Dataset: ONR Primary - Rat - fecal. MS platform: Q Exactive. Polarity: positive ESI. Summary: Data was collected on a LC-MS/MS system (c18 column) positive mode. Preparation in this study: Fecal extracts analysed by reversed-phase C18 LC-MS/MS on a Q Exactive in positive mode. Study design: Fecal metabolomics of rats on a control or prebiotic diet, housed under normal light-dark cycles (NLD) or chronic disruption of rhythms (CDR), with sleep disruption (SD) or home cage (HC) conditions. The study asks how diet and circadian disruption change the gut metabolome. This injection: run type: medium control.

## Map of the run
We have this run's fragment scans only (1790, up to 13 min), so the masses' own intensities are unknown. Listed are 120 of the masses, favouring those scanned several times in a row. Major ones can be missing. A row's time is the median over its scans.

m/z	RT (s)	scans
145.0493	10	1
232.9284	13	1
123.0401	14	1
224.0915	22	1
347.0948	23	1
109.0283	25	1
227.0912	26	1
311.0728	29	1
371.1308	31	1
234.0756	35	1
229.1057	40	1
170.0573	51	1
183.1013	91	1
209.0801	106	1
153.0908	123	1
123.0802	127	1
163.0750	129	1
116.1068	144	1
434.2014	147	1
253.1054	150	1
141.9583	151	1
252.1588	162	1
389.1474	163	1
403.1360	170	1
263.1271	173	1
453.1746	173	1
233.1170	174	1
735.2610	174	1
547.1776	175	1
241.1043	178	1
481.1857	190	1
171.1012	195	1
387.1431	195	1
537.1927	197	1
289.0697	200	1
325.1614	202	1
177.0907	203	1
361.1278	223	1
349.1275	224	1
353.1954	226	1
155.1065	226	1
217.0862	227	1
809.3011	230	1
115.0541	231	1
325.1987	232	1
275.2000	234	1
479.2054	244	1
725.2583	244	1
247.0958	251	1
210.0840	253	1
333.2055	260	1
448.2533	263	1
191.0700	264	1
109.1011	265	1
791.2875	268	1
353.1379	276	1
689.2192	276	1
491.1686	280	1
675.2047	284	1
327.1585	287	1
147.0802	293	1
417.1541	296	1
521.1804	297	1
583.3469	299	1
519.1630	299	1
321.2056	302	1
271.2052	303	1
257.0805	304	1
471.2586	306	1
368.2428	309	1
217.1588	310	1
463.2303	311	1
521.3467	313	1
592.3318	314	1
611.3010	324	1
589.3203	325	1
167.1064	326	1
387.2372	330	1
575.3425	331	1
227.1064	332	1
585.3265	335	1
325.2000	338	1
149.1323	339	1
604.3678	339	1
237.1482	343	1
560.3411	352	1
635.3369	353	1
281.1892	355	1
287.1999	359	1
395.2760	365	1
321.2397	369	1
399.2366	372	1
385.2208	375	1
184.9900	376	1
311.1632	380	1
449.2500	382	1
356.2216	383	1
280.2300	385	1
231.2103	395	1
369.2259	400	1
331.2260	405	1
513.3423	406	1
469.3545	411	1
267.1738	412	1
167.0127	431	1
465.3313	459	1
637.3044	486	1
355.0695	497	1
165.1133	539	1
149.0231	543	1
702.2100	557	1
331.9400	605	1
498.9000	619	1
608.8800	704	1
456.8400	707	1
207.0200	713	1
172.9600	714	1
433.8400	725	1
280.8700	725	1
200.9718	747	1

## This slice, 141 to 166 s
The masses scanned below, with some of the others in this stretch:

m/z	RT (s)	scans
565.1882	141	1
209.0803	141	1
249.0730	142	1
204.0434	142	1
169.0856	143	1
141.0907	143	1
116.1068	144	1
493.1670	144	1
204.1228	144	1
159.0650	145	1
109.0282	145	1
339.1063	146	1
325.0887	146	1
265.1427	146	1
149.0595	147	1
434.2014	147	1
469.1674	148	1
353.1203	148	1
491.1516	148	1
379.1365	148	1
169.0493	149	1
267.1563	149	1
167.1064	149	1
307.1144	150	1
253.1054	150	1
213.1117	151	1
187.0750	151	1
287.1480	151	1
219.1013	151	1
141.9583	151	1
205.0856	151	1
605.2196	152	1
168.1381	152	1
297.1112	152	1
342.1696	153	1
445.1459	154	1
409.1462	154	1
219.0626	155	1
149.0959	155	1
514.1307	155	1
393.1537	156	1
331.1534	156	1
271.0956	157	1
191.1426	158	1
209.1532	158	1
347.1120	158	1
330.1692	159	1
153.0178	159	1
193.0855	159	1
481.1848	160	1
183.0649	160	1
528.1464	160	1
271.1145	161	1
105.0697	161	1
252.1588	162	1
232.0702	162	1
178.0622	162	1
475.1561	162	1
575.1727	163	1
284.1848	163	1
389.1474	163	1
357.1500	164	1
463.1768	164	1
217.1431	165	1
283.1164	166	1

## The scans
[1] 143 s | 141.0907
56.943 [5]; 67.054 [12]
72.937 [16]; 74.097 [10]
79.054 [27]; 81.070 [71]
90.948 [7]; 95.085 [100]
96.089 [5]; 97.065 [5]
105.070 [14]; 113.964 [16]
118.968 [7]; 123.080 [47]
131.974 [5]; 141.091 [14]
Ion formula C8H13O2+; adduct and structure open.
Assigned peaks: 141.091 = C8H13O2+ precursor | 123.080 = C8H11O+ | 105.070 = C8H9+ | 97.065 = C6H9O+ | 95.085 = C7H11+ | 81.070 = C6H9+ | 79.054 = C6H7+ | 67.054 = C5H7+

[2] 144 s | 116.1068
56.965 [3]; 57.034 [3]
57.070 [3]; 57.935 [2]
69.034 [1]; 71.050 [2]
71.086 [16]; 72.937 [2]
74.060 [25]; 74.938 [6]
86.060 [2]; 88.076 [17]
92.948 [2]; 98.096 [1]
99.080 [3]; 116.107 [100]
Ion formula C6H14NO+; adduct and structure open. Likely class: Fatty Acyls.
Assigned peaks: 116.107 = C6H14NO+ precursor | 99.080 = C6H11O+ | 98.096 = C6H12N+ | 88.076 = C4H10NO+ | 86.060 = C4H8NO+ | 74.060 = C3H8NO+ | 71.086 = C5H11+ | 71.050 = C4H7O+ | 57.070 = C4H9+ | 57.034 = C3H5O+

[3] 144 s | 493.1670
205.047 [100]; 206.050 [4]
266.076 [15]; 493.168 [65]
Likely formula C22H30O11 ([M+Na]+, ion C22H30NaO11+).
Assigned peaks: 493.168 = C22H30NaO11+ precursor | 266.076 = C11H15NaO6+• | 205.047 = C9H10NaO4+
Structure candidates for C22H30O11 [M+Na]+, most likely first: COc1cc(C(O)C(CO)Oc2c(OC)cc(C(O)C(O)CO)cc2OC)cc(OC)c1O (in silico) (0.18) | none of these (0.82)

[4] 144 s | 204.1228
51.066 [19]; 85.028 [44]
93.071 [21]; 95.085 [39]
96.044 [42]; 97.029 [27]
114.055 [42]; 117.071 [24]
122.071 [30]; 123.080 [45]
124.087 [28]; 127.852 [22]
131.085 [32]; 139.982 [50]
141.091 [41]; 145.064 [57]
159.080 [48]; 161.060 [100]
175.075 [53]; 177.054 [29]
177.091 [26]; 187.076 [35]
Ion formula probably C9H18NO4+.

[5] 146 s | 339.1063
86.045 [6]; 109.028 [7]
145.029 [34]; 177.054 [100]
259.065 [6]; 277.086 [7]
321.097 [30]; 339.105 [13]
Ion formula C16H19O8+; adduct and structure open.
Assigned peaks: 339.105 = C16H19O8+ precursor | 321.097 = C16H17O7+ | 177.054 = C10H9O3+ | 145.029 = C9H5O2+ | 109.028 = C6H5O2+

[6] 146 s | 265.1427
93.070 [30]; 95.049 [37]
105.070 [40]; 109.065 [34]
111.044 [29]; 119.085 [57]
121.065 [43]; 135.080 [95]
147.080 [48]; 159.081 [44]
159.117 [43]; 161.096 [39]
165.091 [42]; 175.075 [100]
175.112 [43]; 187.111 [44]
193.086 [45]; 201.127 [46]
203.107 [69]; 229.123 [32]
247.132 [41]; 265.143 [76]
Ion formula C15H21O4+; adduct and structure open.
Assigned peaks: 265.143 = C15H21O4+ precursor | 247.132 = C15H19O3+ | 229.123 = C15H17O2+ | 203.107 = C13H15O2+ | 201.127 = C14H17O+ | 193.086 = C11H13O3+ | 187.111 = C13H15O+ | 175.112 = C12H15O+ | 175.075 = C11H11O2+ | 165.091 = C10H13O2+ | 161.096 = C11H13O+ | 159.117 = C12H15+ | 159.081 = C11H11O+ | 147.080 = C10H11O+ | 135.080 = C9H11O+ | 121.065 = C8H9O+ | 119.085 = C9H11+ | 111.044 = C6H7O2+ | 109.065 = C7H9O+ | 105.070 = C8H9+ | 95.049 = C6H7O+ | 93.070 = C7H9+

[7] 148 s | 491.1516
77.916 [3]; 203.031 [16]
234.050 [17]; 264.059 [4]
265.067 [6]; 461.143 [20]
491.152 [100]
Likely formula C22H28O11 ([M+Na]+, ion C22H28NaO11+).
Assigned peaks: 491.152 = C22H28NaO11+ precursor | 461.143 = C21H26NaO10+ | 265.067 = C11H14NaO6+ | 234.050 = C10H11NaO5+• | 203.031 = C9H8NaO4+
Structure candidates for C22H28O11 [M+Na]+, most likely first: COc1cc(C(O)C(CO)Oc2c(OC)cc(C(=O)C(O)CO)cc2OC)cc(OC)c1O (in silico) (0.20) | none of these (0.80)

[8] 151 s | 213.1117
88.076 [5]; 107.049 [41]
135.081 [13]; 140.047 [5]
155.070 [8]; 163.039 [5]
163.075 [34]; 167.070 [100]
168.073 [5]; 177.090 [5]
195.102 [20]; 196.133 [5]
Ion formula C11H17O4+; adduct and structure open. Likely class: Phenols.
Assigned peaks: 195.102 = C11H15O3+ | 177.090 = C11H13O2+ | 167.070 = C9H11O3+ | 163.075 = C10H11O2+ | 155.070 = C8H11O3+ | 135.081 = C9H11O+ | 107.049 = C7H7O+

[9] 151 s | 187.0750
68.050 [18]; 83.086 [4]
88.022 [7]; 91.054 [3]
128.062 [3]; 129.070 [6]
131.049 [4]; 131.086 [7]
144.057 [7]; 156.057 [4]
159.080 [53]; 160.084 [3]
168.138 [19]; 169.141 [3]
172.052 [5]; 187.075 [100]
Ion formula C12H11O2+; adduct and structure open.
Assigned peaks: 187.075 = C12H11O2+ precursor | 159.080 = C11H11O+ | 144.057 = C10H8O+• | 131.086 = C10H11+ | 131.049 = C9H7O+ | 129.070 = C10H9+ | 91.054 = C7H7+

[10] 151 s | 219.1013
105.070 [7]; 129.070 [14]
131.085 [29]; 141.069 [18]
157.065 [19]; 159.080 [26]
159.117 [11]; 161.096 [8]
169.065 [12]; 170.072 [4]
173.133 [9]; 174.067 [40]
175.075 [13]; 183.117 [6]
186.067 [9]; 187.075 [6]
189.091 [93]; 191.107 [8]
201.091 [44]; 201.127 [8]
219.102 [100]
Ion formula C13H15O3+; adduct and structure open.
Assigned peaks: 219.102 = C13H15O3+ precursor | 201.091 = C13H13O2+ | 191.107 = C12H15O2+ | 189.091 = C12H13O2+ | 187.075 = C12H11O2+ | 175.075 = C11H11O2+ | 174.067 = C11H10O2+• | 169.065 = C12H9O+ | 161.096 = C11H13O+ | 159.080 = C11H11O+ | 157.065 = C11H9O+ | 141.069 = C11H9+ | 131.085 = C10H11+ | 129.070 = C10H9+ | 105.070 = C8H9+

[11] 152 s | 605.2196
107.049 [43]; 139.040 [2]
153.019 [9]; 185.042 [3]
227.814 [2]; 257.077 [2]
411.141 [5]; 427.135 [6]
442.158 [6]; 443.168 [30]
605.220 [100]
Likely formula C28H38O13 ([M+Na]+, ion C28H38NaO13+).
Assigned peaks: 605.220 = C28H38NaO13+ precursor | 443.168 = C22H28NaO8+ | 442.158 = C22H27NaO8+• | 427.135 = C21H24NaO8+ | 411.141 = C21H24NaO7+ | 185.042 = C6H10NaO5+ | 153.019 = C7H5O4+ | 139.040 = C7H7O3+ | 107.049 = C7H7O+
Structure candidates for C28H38O13 [M+Na]+, most likely first: COc1cc(C2c3cc(OC)c(OC4OC(CO)C(O)C(O)C4O)c(OC)c3CC(CO)C2CO)cc(OC)c1O (0.22) | Lyoniresinol 9'-glucoside, COc1cc(C2c3c(cc(OC)c(O)c3OC)CC(CO)C2COC2OC(CO)C(O)C(O)C2O)cc(OC)c1O (0.20) | 5,5'-Dimethoxylariciresinol 4-O-glucoside, COc1cc(CC2COC(c3cc(OC)c(OC4OC(CO)C(O)C(O)C4O)c(OC)c3)C2CO)cc(OC)c1O (0.18) | Tortoside B (Manglieside E), COc1cc(C2OCC(Cc3cc(OC)c(OC4OC(CO)C(O)C(O)C4O)c(OC)c3)C2CO)cc(OC)c1O (0.13) | COc1cc(C2c3c(cc(OC)c(OC4OC(CO)C(O)C(O)C4O)c3OC)CC(CO)C2CO)cc(OC)c1O (0.04) | none of these (0.23)

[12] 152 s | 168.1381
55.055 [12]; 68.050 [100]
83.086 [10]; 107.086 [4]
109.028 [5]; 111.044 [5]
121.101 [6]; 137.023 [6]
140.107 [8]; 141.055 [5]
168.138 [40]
Ion formula C10H18NO+; adduct and structure open.
Assigned peaks: 168.138 = C10H18NO+ precursor | 140.107 = C8H14NO+ | 121.101 = C9H13+ | 107.086 = C8H11+ | 83.086 = C6H11+ | 68.050 = C4H6N+ | 55.055 = C4H7+

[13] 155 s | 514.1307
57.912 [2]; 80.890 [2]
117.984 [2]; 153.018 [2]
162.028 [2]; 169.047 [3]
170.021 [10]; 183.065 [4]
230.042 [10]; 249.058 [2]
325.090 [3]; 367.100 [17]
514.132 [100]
Ranked ion formulas (unconfirmed): C21H28N3O8S2+, score 0.12.

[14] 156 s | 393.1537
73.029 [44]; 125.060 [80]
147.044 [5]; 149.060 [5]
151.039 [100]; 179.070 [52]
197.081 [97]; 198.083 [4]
Ion formula C20H25O8+; adduct and structure open. Likely class: Organooxygen compounds.
Assigned peaks: 197.081 = C10H13O4+ | 179.070 = C10H11O3+ | 151.039 = C8H7O3+ | 149.060 = C9H9O2+ | 147.044 = C9H7O2+ | 125.060 = C7H9O2+ | 73.029 = C3H5O2+

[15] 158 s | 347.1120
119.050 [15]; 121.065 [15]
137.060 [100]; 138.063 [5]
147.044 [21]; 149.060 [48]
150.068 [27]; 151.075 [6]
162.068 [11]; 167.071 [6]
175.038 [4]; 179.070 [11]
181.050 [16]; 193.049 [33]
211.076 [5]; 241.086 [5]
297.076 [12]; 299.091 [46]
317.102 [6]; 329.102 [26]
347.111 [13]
Ion formula C18H19O7+; adduct and structure open.
Assigned peaks: 347.111 = C18H19O7+ precursor | 329.102 = C18H17O6+ | 317.102 = C17H17O6+ | 299.091 = C17H15O5+ | 297.076 = C17H13O5+ | 241.086 = C15H13O3+ | 211.076 = C14H11O2+ | 193.049 = C10H9O4+ | 181.050 = C9H9O4+ | 179.070 = C10H11O3+ | 175.038 = C10H7O3+ | 167.071 = C9H11O3+ | 162.068 = C10H10O2+• | 151.075 = C9H11O2+ | 150.068 = C9H10O2+• | 149.060 = C9H9O2+ | 147.044 = C9H7O2+ | 137.060 = C8H9O2+ | 121.065 = C8H9O+ | 119.050 = C8H7O+
Structure candidates, most likely first: guaiacylglycerol-beta-vanillic acid ether, COc1cc(C(O)C(CO)Oc2ccc(C(=O)O)cc2OC)ccc1O as [M+H-H2O]+ (0.27) | COc1cc(C2Oc3cc(C=O)cc(OC)c3OC2CO)ccc1O as [M+H]+ (0.05) | COc1cc(C2Oc3c(OC)cc(C(=O)O)cc3C2CO)ccc1O as [M+H]+ (0.05) | none of these (0.63)

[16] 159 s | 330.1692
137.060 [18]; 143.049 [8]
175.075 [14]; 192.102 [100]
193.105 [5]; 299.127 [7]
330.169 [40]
Putatively Reticuline (C19H23NO4, [M+H]+): COc1ccc(CC2c3cc(O)c(OC)cc3CCN2C)cc1O Stereochemistry is not determined. Class: Isoquinolines and derivatives.
Assigned peaks: 330.169 = C19H24NO4+ precursor | 299.127 = C18H19O4+ | 192.102 = C11H14NO2+ (*C1c2cc(O)c(OC)cc2CCN1C) | 175.075 = C11H11O2+ | 143.049 = C10H7O+ | 137.060 = C8H9O2+ (*Cc1ccc(OC)c(O)c1)

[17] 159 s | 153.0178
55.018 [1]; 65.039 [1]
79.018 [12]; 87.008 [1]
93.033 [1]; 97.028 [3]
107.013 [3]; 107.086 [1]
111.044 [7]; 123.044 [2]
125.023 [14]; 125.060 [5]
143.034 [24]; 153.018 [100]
Ion formula C7H5O4+; adduct and structure open.

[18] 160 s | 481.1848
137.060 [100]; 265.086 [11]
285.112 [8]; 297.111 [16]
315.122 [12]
Ion formula probably C27H29O8+.
Assigned peaks: 315.122 = C18H19O5+ | 297.111 = C18H17O4+ | 285.112 = C17H17O4+ | 265.086 = C17H13O3+ | 137.060 = C8H9O2+

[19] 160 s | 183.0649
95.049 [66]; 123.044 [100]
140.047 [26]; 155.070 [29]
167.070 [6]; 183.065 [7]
Putatively Syringaldehyde (C9H10O4, [M+H]+): COc1cc(C=O)cc(OC)c1O. (Phenols).
Assigned peaks: 183.065 = C9H11O4+ precursor | 155.070 = C8H11O3+ | 140.047 = C7H8O3+• | 123.044 = C7H7O2+ | 95.049 = C6H7O+

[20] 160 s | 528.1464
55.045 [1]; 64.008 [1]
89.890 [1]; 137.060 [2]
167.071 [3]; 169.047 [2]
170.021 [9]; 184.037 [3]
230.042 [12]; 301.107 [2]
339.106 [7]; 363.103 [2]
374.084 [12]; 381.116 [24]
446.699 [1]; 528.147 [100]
Likely formula C24H27NO11 ([M+Na]+, ion C24H27NNaO11+).
Assigned peaks: 528.147 = C24H27NNaO11+ precursor | 381.116 = C16H22NaO9+ | 374.084 = C16H17NNaO8+ | 339.106 = C14H20NaO8+ | 301.107 = C17H17O5+ | 230.042 = C10H9NNaO4+ | 184.037 = C9H7NNaO2+ | 170.021 = C8H5NNaO2+ | 169.047 = C6H10NaO4+ | 167.071 = C9H11O3+ | 137.060 = C8H9O2+

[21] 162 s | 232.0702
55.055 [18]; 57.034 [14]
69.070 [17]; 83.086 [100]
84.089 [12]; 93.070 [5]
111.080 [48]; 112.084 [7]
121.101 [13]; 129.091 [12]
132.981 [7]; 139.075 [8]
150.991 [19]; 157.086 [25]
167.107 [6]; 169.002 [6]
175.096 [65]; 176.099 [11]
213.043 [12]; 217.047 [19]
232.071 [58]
Low-mass fragments fit 139.075 C8H11O2+, 111.080 C7H11O+, 93.070 C7H9+, 69.070 C5H9+, 57.034 C3H5O+, 55.055 C4H7+.

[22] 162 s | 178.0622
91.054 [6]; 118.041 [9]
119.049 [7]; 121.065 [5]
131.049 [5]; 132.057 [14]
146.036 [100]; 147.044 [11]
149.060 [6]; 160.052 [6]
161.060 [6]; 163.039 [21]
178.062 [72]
Likely calcium adduct ion: CaC4H14N2O3+.

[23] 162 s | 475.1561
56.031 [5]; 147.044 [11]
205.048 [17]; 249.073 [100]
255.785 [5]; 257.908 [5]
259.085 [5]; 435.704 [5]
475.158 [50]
Ion formula C22H28NaO10+; adduct and structure open.
Assigned peaks: 475.158 = C22H28NaO10+ precursor | 249.073 = C11H14NaO5+ | 205.048 = C9H10NaO4+ | 147.044 = C9H7O2+

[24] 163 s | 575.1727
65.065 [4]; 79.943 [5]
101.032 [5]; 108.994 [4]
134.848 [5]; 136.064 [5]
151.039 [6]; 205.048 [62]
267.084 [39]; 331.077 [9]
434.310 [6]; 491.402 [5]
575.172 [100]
Ion formula C26H32NaO13+; adduct and structure open.
Assigned peaks: 575.172 = C26H32NaO13+ precursor | 267.084 = C11H16NaO6+ | 205.048 = C9H10NaO4+ | 151.039 = C8H7O3+

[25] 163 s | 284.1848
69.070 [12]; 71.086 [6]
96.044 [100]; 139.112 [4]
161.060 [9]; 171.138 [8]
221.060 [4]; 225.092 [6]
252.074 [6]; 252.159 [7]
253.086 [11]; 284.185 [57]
Ion formula probably C15H26NO4+.
Assigned peaks: 284.185 = C15H26NO4+ precursor | 252.159 = C14H22NO3+ | 171.138 = C10H19O2+ | 139.112 = C9H15O+ | 96.044 = C5H6NO+ | 71.086 = C5H11+ | 69.070 = C5H9+

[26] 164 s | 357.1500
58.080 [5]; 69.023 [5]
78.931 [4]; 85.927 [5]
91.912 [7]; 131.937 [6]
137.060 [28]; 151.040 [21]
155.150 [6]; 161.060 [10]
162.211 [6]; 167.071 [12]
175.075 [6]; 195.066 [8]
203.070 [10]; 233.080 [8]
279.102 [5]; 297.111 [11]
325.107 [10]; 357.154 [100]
Low-mass fragments fit 167.071 C9H11O3+, 137.060 C8H9O2+.

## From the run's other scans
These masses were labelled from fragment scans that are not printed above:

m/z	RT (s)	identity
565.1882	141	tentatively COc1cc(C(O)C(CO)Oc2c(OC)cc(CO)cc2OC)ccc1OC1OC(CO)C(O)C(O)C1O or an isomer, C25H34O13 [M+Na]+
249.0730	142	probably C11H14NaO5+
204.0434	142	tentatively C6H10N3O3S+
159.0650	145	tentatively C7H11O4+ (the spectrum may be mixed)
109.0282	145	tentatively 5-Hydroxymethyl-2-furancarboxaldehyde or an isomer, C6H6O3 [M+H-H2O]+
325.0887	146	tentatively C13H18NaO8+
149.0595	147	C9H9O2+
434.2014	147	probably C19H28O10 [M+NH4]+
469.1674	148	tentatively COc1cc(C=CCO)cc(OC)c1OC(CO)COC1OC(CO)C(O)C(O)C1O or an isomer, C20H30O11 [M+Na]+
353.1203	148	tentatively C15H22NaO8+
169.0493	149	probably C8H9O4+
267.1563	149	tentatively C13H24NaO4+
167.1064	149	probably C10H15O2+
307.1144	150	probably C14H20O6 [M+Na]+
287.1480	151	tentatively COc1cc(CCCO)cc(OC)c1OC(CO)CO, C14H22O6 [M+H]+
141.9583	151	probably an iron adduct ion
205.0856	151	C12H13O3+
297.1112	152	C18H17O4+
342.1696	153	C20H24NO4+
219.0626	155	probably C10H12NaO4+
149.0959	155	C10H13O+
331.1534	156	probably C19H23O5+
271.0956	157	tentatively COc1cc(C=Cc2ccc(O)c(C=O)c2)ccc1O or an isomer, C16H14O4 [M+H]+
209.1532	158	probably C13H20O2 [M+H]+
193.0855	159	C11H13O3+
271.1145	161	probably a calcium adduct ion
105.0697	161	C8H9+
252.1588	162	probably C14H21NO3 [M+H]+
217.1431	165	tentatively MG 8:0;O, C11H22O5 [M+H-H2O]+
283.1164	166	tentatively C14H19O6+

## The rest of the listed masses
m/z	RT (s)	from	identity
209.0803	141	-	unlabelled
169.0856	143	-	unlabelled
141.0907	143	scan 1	C8H13O2+
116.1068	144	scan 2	C6H14NO+
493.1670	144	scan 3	probably C22H30O11 [M+Na]+
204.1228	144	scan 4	tentatively C9H18NO4+
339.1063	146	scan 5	C16H19O8+
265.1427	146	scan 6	C15H21O4+
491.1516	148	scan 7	probably C22H28O11 [M+Na]+
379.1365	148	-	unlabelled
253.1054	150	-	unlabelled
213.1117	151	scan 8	C11H17O4+
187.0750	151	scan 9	C12H11O2+
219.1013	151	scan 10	C13H15O3+
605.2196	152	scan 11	probably C28H38O13 [M+Na]+
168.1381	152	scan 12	C10H18NO+
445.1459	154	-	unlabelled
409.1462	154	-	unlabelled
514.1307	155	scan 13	unlabelled
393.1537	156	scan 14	C20H25O8+
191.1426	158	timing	probably [M+H-H2O]+ of the molecule that gives 209.1532 (C13H20O2)
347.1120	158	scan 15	C18H19O7+
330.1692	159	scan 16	putatively Reticuline, C19H23NO4 [M+H]+
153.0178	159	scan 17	probably C7H5O4+
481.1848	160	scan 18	tentatively C27H29O8+
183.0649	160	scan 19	putatively Syringaldehyde, C9H10O4 [M+H]+
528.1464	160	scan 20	probably C24H27NO11 [M+Na]+
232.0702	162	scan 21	unlabelled
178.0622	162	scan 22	probably a calcium adduct ion
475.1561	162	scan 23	C22H28NaO10+
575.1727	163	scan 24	C26H32NaO13+
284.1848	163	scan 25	tentatively C15H26NO4+
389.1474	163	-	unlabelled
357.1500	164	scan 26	unlabelled
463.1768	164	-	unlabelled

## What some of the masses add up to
- At 158 s, 2 masses probably come from one molecule, C13H20O2: 209.1532 [M+H]+ and 191.1426 [M+H-H2O]+.